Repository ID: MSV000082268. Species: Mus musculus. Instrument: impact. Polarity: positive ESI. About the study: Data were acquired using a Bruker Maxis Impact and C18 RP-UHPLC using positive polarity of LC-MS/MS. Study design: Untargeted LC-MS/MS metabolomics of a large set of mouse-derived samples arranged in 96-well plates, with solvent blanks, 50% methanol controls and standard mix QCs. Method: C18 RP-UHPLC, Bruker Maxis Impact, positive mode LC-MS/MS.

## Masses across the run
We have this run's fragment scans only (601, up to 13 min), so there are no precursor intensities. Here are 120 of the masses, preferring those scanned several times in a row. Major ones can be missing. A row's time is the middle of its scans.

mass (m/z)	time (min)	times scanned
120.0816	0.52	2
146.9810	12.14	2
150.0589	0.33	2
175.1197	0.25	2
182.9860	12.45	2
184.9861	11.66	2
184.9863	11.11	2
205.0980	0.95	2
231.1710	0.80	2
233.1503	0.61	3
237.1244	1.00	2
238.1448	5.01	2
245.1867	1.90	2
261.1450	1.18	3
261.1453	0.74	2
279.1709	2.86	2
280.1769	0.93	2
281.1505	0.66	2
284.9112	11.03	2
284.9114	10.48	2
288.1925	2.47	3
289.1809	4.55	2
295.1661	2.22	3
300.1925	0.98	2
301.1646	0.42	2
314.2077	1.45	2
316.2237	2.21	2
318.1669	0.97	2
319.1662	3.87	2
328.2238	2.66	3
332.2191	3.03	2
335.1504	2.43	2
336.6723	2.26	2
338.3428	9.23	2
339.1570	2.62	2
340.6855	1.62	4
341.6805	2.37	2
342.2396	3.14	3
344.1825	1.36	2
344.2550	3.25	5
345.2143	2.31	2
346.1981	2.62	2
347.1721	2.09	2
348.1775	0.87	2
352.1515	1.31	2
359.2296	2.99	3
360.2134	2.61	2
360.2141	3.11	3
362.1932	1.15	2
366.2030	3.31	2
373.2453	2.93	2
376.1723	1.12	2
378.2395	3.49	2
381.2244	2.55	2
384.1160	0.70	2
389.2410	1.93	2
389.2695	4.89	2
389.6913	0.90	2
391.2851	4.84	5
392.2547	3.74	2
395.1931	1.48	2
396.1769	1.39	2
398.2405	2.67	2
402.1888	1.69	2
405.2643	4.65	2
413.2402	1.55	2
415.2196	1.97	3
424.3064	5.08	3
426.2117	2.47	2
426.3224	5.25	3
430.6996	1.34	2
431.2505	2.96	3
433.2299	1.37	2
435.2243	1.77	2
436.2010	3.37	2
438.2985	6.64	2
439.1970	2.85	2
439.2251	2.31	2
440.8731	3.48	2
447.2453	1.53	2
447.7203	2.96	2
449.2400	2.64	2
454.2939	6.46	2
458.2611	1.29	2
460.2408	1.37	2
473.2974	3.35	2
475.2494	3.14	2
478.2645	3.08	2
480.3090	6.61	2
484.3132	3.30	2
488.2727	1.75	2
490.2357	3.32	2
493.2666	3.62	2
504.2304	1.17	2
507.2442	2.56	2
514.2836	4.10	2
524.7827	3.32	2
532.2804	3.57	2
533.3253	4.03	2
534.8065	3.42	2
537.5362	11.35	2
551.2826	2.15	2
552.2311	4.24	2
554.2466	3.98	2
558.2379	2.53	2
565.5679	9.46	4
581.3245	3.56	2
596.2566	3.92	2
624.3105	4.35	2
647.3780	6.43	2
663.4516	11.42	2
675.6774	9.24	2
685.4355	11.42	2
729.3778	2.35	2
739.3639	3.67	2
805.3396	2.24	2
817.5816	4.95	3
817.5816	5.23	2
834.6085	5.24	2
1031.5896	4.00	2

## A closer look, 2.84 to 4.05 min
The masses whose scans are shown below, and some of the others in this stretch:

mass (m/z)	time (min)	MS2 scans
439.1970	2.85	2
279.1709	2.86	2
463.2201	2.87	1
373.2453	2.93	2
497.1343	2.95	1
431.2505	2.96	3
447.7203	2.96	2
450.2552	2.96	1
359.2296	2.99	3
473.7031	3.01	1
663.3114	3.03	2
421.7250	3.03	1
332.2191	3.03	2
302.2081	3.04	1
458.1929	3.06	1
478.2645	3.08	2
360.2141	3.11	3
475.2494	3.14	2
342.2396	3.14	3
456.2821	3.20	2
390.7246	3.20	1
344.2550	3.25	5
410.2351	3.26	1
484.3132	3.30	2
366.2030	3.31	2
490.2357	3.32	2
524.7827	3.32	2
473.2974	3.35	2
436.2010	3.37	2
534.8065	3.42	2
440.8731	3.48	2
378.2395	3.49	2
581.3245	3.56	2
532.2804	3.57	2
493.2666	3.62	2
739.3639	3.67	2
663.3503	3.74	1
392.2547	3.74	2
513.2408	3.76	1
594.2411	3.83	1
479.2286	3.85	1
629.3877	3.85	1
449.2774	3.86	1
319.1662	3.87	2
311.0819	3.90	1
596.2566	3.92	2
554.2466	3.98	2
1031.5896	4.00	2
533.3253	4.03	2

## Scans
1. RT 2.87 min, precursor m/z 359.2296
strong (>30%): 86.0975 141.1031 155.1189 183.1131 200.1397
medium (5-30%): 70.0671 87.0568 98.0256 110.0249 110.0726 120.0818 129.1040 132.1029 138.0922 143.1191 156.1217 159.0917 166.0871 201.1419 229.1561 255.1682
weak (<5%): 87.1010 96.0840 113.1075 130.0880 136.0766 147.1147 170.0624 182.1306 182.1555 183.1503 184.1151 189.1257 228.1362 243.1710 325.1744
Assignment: C16H31N4O5+; most likely C16H30N4O5 as [M+H]+. No structure assigned. (p = 0.97). Likely class: Polypeptides.
Fragment ions: m/z 255.1682 C8H23N4O5+; m/z 243.1710 C12H23N2O3+; m/z 229.1561 C11H21N2O3+; m/z 228.1362 C10H18N3O3+; m/z 200.1397 C9H18N3O2+; m/z 183.1503 C10H19N2O+; m/z 183.1131 C9H15N2O2+; m/z 182.1555 C11H20NO+; m/z 166.0871 C9H12NO2+; m/z 159.0917 C10H11N2+; m/z 155.1189 C8H15N2O+; m/z 143.1191 C7H15N2O+; m/z 141.1031 C7H13N2O+; m/z 138.0922 C8H12NO+; m/z 132.1029 C6H14NO2+; m/z 113.1075 C6H13N2+; m/z 110.0726 C5H8N3+; m/z 110.0249 C5H4NO2+; m/z 86.0975 C5H12N+

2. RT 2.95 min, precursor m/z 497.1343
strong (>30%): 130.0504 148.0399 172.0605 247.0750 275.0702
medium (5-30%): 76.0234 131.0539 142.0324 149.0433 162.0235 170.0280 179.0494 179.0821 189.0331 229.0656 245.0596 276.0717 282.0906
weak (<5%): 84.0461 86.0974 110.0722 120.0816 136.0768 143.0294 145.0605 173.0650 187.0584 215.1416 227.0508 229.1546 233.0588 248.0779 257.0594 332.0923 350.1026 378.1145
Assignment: C20H25N4O9S+; most likely C20H24N4O9S as [M+H]+. No structure assigned. (p = 0.81). Likely class: Carboxylic acids and derivatives.
Fragment ions: m/z 282.0906 C12H16N3O3S+; m/z 257.0594 C10H13N2O4S+; m/z 247.0750 C9H15N2O4S+; m/z 179.0821 C9H11N2O2+; m/z 172.0605 C7H10NO4+; m/z 170.0280 C7H8NO2S+; m/z 162.0235 C5H8NO3S+; m/z 148.0399 C8H6NO2+; m/z 142.0324 C6H8NOS+; m/z 130.0504 C5H8NO3+; m/z 110.0722 C5H8N3+
Chance of each structure for C20H24N4O9S [M+H]+: CC(=O)NC(CCC(=O)NC(CSC(=O)c1ccccc1NC=O)C(=O)NCC(=O)O)C(=O)O (in silico): 10%; something else: 90%

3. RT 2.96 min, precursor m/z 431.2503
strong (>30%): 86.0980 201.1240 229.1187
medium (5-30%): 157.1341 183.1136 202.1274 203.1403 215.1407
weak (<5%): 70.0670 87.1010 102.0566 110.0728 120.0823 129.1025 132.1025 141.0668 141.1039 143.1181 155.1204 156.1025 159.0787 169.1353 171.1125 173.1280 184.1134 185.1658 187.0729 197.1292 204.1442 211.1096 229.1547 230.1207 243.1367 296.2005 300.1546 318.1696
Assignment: C19H35N4O7+; most likely C19H34N4O7 as [M+H]+. No structure assigned. (p = 0.87).
Fragment ions: m/z 229.1187 C10H17N2O4+; m/z 215.1407 C10H19N2O3+; m/z 203.1403 C9H19N2O3+; m/z 201.1240 C9H17N2O3+; m/z 183.1136 C9H15N2O2+; m/z 157.1341 C8H17N2O+; m/z 141.1039 C7H13N2O+; m/z 132.1025 C6H14NO2+

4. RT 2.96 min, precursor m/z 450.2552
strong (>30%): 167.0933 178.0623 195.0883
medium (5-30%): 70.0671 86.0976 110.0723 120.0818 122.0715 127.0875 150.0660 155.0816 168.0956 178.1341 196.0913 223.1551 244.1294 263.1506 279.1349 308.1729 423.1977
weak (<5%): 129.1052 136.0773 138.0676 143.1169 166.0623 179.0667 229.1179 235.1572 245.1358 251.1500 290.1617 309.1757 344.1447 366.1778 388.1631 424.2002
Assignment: Low-mass fragments fit 150.0660 C7H8N3O+, 127.0875 C6H11N2O+, 122.0715 C6H8N3+, 86.0976 C5H12N+.

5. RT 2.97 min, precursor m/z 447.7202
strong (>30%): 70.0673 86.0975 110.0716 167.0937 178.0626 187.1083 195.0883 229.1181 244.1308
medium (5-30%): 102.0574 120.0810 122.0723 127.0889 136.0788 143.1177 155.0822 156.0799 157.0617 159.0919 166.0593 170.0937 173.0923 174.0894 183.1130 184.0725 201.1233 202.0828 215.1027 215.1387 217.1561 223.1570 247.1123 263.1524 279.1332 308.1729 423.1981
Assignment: Low-mass fragments fit 173.0923 C7H13N2O3+, 159.0919 C10H11N2+, 157.0617 C6H9N2O3+, 110.0716 C5H8N3+, 86.0975 C5H12N+. Commonly read as 110.0716 (histidine immonium), though other structures fit.

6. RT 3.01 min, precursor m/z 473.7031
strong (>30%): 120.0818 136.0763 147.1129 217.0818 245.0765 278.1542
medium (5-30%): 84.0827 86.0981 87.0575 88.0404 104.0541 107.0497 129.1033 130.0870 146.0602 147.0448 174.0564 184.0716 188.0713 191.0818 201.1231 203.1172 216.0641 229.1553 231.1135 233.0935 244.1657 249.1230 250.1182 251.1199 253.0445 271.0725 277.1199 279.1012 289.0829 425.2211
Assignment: Low-mass fragments fit 147.1129 C6H15N2O2+, 130.0870 C6H12NO2+, 129.1033 C6H13N2O+, 107.0497 C7H7O+, 88.0404 C3H6NO2+.

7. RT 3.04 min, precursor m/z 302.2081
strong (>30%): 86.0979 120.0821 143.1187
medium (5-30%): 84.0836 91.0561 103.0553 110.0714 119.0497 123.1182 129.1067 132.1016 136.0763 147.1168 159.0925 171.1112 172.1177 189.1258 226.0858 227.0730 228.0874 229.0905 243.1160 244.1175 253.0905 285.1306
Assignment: C14H28N3O4+; most likely C14H27N3O4 as [M+H]+. No structure assigned. This scan alone may not settle the call. (p = 0.93).
Fragment ions: m/z 159.0925 C10H11N2+; m/z 147.1168 C11H15+; m/z 143.1187 C7H15N2O+; m/z 136.0763 C8H10NO+; m/z 132.1016 C6H14NO2+; m/z 123.1182 C9H15+; m/z 119.0497 C8H7O+; m/z 110.0714 C5H8N3+; m/z 103.0553 C8H7+

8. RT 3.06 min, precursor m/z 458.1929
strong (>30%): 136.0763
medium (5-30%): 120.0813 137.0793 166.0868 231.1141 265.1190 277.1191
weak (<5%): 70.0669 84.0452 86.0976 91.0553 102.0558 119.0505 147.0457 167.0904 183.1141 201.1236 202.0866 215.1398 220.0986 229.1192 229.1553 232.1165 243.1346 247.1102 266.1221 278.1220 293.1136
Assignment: Tentatively Tyr-Glu-Phe, NC(Cc1ccc(O)cc1)C(=O)NC(CCC(=O)O)C(=O)NC(Cc1ccccc1)C(=O)O or a related isomer (C23H27N3O7, [M+H]+). (p = 0.63).
Fragment ions: m/z 277.1191 C14H17N2O4+; m/z 265.1190 C13H17N2O4+; m/z 231.1141 C13H15N2O2+; m/z 215.1398 C10H19N2O3+; m/z 166.0868 C9H12NO2+; m/z 136.0763 C8H10NO+; m/z 119.0505 C8H7O+; m/z 102.0558 C4H8NO2+

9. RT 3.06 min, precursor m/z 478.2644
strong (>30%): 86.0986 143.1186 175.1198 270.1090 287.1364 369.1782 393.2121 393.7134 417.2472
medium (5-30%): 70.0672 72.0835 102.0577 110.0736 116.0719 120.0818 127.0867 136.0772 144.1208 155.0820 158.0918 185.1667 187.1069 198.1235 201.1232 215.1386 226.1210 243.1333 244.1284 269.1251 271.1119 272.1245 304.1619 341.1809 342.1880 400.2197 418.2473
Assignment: C21H37N5NaO6+; most likely C21H37N5O6 as [M+Na]+. No structure assigned. This ion alone may not settle the call. (p = 0.81).
Fragment ions: m/z 418.2473 C21H32N5O4+; m/z 417.2472 C20H34N4NaO4+; m/z 400.2197 C15H31N5NaO6+; m/z 393.2121 C17H30N4NaO5+; m/z 341.1809 C13H26N4NaO5+; m/z 270.1090 C11H16N3O5+; m/z 269.1251 C11H17N4O4+; m/z 244.1284 C8H19N3NaO4+; m/z 243.1333 C9H20N2NaO4+; m/z 226.1210 C13H17NNaO+; m/z 187.1069 C6H16N2NaO3+; m/z 185.1667 C10H21N2O+; m/z 175.1198 C6H15N4O2+; m/z 158.0918 C4H13N3NaO2+; m/z 155.0820 C7H11N2O2+; m/z 143.1186 C7H15N2O+; m/z 136.0772 C8H10NO+; m/z 127.0867 C6H11N2O+; m/z 116.0719 C5H10NO2+

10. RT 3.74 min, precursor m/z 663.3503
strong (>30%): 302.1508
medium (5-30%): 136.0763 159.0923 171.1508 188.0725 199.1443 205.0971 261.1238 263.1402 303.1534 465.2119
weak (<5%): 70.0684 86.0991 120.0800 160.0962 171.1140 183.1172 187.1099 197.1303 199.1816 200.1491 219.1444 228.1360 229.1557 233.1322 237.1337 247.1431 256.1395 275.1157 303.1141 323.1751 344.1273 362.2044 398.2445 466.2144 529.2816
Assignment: Likely Tynorphin, CC(C)C(N)C(=O)NC(C(=O)NC(Cc1ccc(O)cc1)C(=O)N1CCCC1C(=O)NC(Cc1c[nH]c2ccccc12)C(=O)O)C(C)C or a close isomer (C35H46N6O7, [M+H]+). (p = 0.74). Likely class: Polypeptides.
Fragment ions: m/z 465.2119 C20H29N6O7+; m/z 302.1508 C16H20N3O3+; m/z 263.1402 C14H19N2O3+; m/z 261.1238 C14H17N2O3+; m/z 199.1443 C10H19N2O2+; m/z 188.0725 C11H10NO2+; m/z 171.1508 C9H19N2O+; m/z 159.0923 C10H11N2+; m/z 136.0763 C8H10NO+

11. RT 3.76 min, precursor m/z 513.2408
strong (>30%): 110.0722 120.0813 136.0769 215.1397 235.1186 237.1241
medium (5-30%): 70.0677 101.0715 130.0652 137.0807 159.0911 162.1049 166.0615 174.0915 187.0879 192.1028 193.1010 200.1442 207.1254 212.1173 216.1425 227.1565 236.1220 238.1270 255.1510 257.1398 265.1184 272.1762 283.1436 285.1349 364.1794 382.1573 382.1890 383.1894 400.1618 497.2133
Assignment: Low-mass fragments fit 136.0769 C8H10NO+, 130.0652 C9H8N+, 101.0715 C4H9N2O+. Commonly read as 136.0769 (tyrosine immonium), though other structures fit. Formula candidates: C19H37N4O12+, score 0.25.

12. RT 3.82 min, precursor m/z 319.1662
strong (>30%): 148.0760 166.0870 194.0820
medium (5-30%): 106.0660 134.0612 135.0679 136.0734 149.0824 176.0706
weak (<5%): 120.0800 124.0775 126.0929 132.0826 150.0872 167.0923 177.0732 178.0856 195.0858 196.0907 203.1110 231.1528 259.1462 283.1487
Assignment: C17H23N2O4+; most likely C17H22N2O4 as [M+H]+. No structure assigned. (p = 0.88).
Fragment ions: m/z 259.1462 C15H19N2O2+; m/z 194.0820 C10H12NO3+; m/z 176.0706 C10H10NO2+; m/z 166.0870 C9H12NO2+; m/z 149.0824 C6H13O4+; m/z 148.0760 C9H10NO+; m/z 135.0679 C8H9NO+•; m/z 134.0612 C8H8NO+; m/z 106.0660 C7H8N+

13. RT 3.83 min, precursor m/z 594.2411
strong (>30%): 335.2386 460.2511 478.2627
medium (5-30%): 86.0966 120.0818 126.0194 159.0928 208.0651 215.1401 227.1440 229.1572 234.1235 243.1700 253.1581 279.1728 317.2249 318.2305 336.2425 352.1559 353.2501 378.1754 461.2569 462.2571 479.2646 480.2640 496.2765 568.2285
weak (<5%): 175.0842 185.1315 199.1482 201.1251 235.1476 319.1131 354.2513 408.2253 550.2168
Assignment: C26H44NO10S2+; most likely C26H43NO10S2 as [M+H]+. No structure assigned. (p = 0.84). Likely class: Steroids and steroid derivatives.
Fragment ions: m/z 568.2285 C24H42NO10S2+; m/z 550.2168 C24H40NO9S2+; m/z 496.2765 C26H42NO6S+; m/z 460.2511 C23H40O7S+•; m/z 378.1754 C20H28NO4S+; m/z 353.2501 C24H33O2+; m/z 335.2386 C24H31O+; m/z 319.1131 C24H15O+; m/z 227.1440 C16H19O+; m/z 208.0651 C7H14NO4S+; m/z 199.1482 C15H19+; m/z 126.0194 C5H4NO3+; m/z 86.0966 C5H12N+
Chance of each structure for C26H43NO10S2 [M+H]+: CC(CCC(=O)NCCS(=O)(=O)O)C1CCC2C3C(=O)CC4CC(OS(=O)(=O)O)CCC4(C)C3CC(O)C12C (in silico): 4%; CC(CCC(=O)NCCS(=O)(=O)O)C1CCC2C3C(OS(=O)(=O)O)CC4CC(=O)CCC4(C)C3CC(O)C12C (in silico): 3%; CC(CCC(=O)NCCS(=O)(=O)O)C1CCC2C3C(O)CC4CC(=O)CCC4(C)C3CC(OS(=O)(=O)O)C12C (in silico): 3%; something else: 90%

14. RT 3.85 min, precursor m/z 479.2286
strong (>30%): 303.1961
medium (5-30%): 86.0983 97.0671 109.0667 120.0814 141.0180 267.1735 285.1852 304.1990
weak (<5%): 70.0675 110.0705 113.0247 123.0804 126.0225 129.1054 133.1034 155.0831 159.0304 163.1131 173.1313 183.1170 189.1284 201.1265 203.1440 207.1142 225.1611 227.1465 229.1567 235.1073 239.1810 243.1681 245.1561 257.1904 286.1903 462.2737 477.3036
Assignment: Mass differences fit C6H8O6 to 303.1961.

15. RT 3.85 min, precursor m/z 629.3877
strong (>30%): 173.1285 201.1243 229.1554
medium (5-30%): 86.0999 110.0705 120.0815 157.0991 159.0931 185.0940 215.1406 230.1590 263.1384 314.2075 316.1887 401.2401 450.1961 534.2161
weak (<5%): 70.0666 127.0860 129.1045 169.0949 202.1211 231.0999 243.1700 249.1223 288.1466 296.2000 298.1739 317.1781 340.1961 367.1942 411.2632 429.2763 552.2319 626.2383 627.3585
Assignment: C29H53N6O9+; most likely C29H52N6O9 as [M+H]+. No structure assigned. (p = 0.71).
Fragment ions: m/z 401.2401 C18H33N4O6+; m/z 316.1887 C14H26N3O5+; m/z 229.1554 C11H21N2O3+; m/z 215.1406 C10H19N2O3+; m/z 201.1243 C9H17N2O3+; m/z 173.1285 C8H17N2O2+; m/z 159.0931 C10H11N2+

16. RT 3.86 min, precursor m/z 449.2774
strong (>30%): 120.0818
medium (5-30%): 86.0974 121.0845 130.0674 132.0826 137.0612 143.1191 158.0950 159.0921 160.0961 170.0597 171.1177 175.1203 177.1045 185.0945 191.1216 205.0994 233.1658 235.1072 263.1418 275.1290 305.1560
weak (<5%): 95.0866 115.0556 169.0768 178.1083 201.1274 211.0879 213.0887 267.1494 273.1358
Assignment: C23H37N4O5+; most likely C23H36N4O5 as [M+H]+. No structure assigned. (p = 0.93). Likely class: Polypeptides. This scan alone may not settle the call.
Fragment ions: m/z 305.1560 C21H21O2+; m/z 275.1290 C16H19O4+; m/z 233.1658 C14H21N2O+; m/z 213.0887 C9H13N2O4+; m/z 211.0879 C13H11N2O+; m/z 201.1274 C14H17O+; m/z 175.1203 C6H15N4O2+; m/z 171.1177 C13H15+; m/z 170.0597 C9H6N4+•; m/z 169.0768 C11H9N2+; m/z 159.0921 C10H11N2+; m/z 143.1191 C7H15N2O+; m/z 137.0612 C8H9O2+; m/z 115.0556 C9H7+; m/z 95.0866 C7H11+; m/z 86.0974 C5H12N+

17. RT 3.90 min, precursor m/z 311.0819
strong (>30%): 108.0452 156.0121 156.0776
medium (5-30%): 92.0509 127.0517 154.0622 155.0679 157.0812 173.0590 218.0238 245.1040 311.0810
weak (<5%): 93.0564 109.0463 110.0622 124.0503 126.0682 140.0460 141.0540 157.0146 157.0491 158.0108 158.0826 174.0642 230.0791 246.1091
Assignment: [M+H]+ of C12H14N4O4S, probably Sulfadimethoxine, COc1cc(NS(=O)(=O)c2ccc(N)cc2)nc(OC)n1. (p = 0.79). Likely class: Benzene and substituted derivatives.
Fragment ions: m/z 311.0810 precursor; m/z 245.1040 C12H13N4O2+; m/z 218.0238 C6H8N3O4S+; m/z 156.0776 C6H10N3O2+; m/z 156.0121 C6H6NO2S+; m/z 154.0622 C6H8N3O2+; m/z 127.0517 C5H7N2O2+; m/z 108.0452 C6H6NO+
Chance of each structure for C12H14N4O4S [M+H]+: Sulfadimethoxine, COc1cc(NS(=O)(=O)c2ccc(N)cc2)nc(OC)n1: 79%; sulphamoprine, COc1cc(OC)nc(NS(=O)(=O)c2ccc(N)cc2)n1: 9%; Sulfadoxine, COc1ncnc(NS(=O)(=O)c2ccc(N)cc2)c1OC: 5%; something else: 7%

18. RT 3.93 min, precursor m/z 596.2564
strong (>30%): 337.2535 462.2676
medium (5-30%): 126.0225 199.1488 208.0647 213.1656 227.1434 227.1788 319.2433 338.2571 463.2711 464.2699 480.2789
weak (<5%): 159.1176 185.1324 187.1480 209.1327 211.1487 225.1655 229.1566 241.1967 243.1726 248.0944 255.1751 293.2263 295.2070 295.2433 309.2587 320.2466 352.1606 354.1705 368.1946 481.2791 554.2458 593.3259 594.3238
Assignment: Tentatively 3-Sulfocholyltaurine, CC(CCC(=O)NCCS(=O)(=O)O)C1CCC2C3C(O)CC4CC(OS(=O)(=O)O)CCC4(C)C3CC(O)C12C or a related isomer (C26H45NO10S2, [M+H]+). (p = 0.53). Likely class: Steroids and steroid derivatives.
Fragment ions: m/z 337.2535 C24H33O+; m/z 319.2433 C24H31+; m/z 227.1434 C16H19O+; m/z 213.1656 C16H21+; m/z 209.1327 C16H17+; m/z 208.0647 C7H14NO4S+; m/z 199.1488 C15H19+; m/z 126.0225 C2H8NO3S+
Chance of each structure for C26H45NO10S2 [M+H]+: 3-Sulfocholyltaurine, CC(CCC(=O)NCCS(=O)(=O)O)C1CCC2C3C(O)CC4CC(OS(=O)(=O)O)CCC4(C)C3CC(O)C12C: 40%; CC(CCC(=O)NCCS(=O)(=O)O)C1CCC2C3C(OS(=O)(=O)O)CC4CC(O)CCC4(C)C3CC(O)C12C: 13%; CC(CCC(=O)NCCS(=O)(=O)O)C1CCC2C3C(OS(=O)(=O)O)C(O)C4CC(O)CCC4(C)C3CCC12C: 6%; something else: 41%

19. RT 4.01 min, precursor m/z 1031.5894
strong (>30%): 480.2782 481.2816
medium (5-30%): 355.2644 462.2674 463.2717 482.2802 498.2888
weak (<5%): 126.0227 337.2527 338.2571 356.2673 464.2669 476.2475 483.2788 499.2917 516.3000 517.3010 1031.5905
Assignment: Composition C52H91N2O14S2+; not identified further. (p = 1.00). Likely class: Steroids and steroid derivatives.
Fragment ions: m/z 1031.5905 precursor; m/z 355.2644 C24H35O2+

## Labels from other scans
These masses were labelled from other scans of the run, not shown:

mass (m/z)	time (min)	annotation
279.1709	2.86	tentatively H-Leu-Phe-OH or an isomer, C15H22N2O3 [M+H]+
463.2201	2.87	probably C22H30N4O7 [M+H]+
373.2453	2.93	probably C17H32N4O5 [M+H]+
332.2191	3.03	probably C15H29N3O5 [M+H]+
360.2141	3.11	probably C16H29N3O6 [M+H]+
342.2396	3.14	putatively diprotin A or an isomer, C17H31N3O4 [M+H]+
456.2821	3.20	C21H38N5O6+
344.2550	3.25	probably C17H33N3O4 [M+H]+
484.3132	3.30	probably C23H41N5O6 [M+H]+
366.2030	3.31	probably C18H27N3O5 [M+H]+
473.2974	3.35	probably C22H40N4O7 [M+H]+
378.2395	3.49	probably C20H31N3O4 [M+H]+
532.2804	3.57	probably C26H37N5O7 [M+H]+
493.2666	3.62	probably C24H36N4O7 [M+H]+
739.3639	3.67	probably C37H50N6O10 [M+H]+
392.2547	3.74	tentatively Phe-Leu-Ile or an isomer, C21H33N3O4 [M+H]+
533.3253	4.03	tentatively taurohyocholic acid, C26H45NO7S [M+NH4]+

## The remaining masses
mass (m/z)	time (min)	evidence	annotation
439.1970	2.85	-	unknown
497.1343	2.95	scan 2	probably C20H24N4O9S [M+H]+
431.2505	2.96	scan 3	probably C19H34N4O7 [M+H]+
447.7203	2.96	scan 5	unknown
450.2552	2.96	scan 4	unknown
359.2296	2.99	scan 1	probably C16H30N4O5 [M+H]+
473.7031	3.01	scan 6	unknown
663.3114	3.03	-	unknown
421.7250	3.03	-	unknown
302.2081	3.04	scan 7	probably C14H27N3O4 [M+H]+
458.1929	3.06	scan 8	tentatively Tyr-Glu-Phe or an isomer, C23H27N3O7 [M+H]+
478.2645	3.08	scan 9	probably C21H37N5O6 [M+Na]+
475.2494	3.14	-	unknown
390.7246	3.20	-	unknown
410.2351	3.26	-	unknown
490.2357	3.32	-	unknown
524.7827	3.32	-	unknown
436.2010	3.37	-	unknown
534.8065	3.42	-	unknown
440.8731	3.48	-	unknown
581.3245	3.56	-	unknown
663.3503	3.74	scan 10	likely Tynorphin or an isomer, C35H46N6O7 [M+H]+
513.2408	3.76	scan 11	unknown
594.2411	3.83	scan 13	probably C26H43NO10S2 [M+H]+
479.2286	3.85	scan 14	unknown
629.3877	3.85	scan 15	probably C29H52N6O9 [M+H]+
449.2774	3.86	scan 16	probably C23H36N4O5 [M+H]+
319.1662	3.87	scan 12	probably C17H22N2O4 [M+H]+
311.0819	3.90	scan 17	likely Sulfadimethoxine, C12H14N4O4S [M+H]+, often an added standard
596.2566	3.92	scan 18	tentatively 3-Sulfocholyltaurine or an isomer, C26H45NO10S2 [M+H]+
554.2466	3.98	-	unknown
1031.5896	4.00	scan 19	C52H91N2O14S2+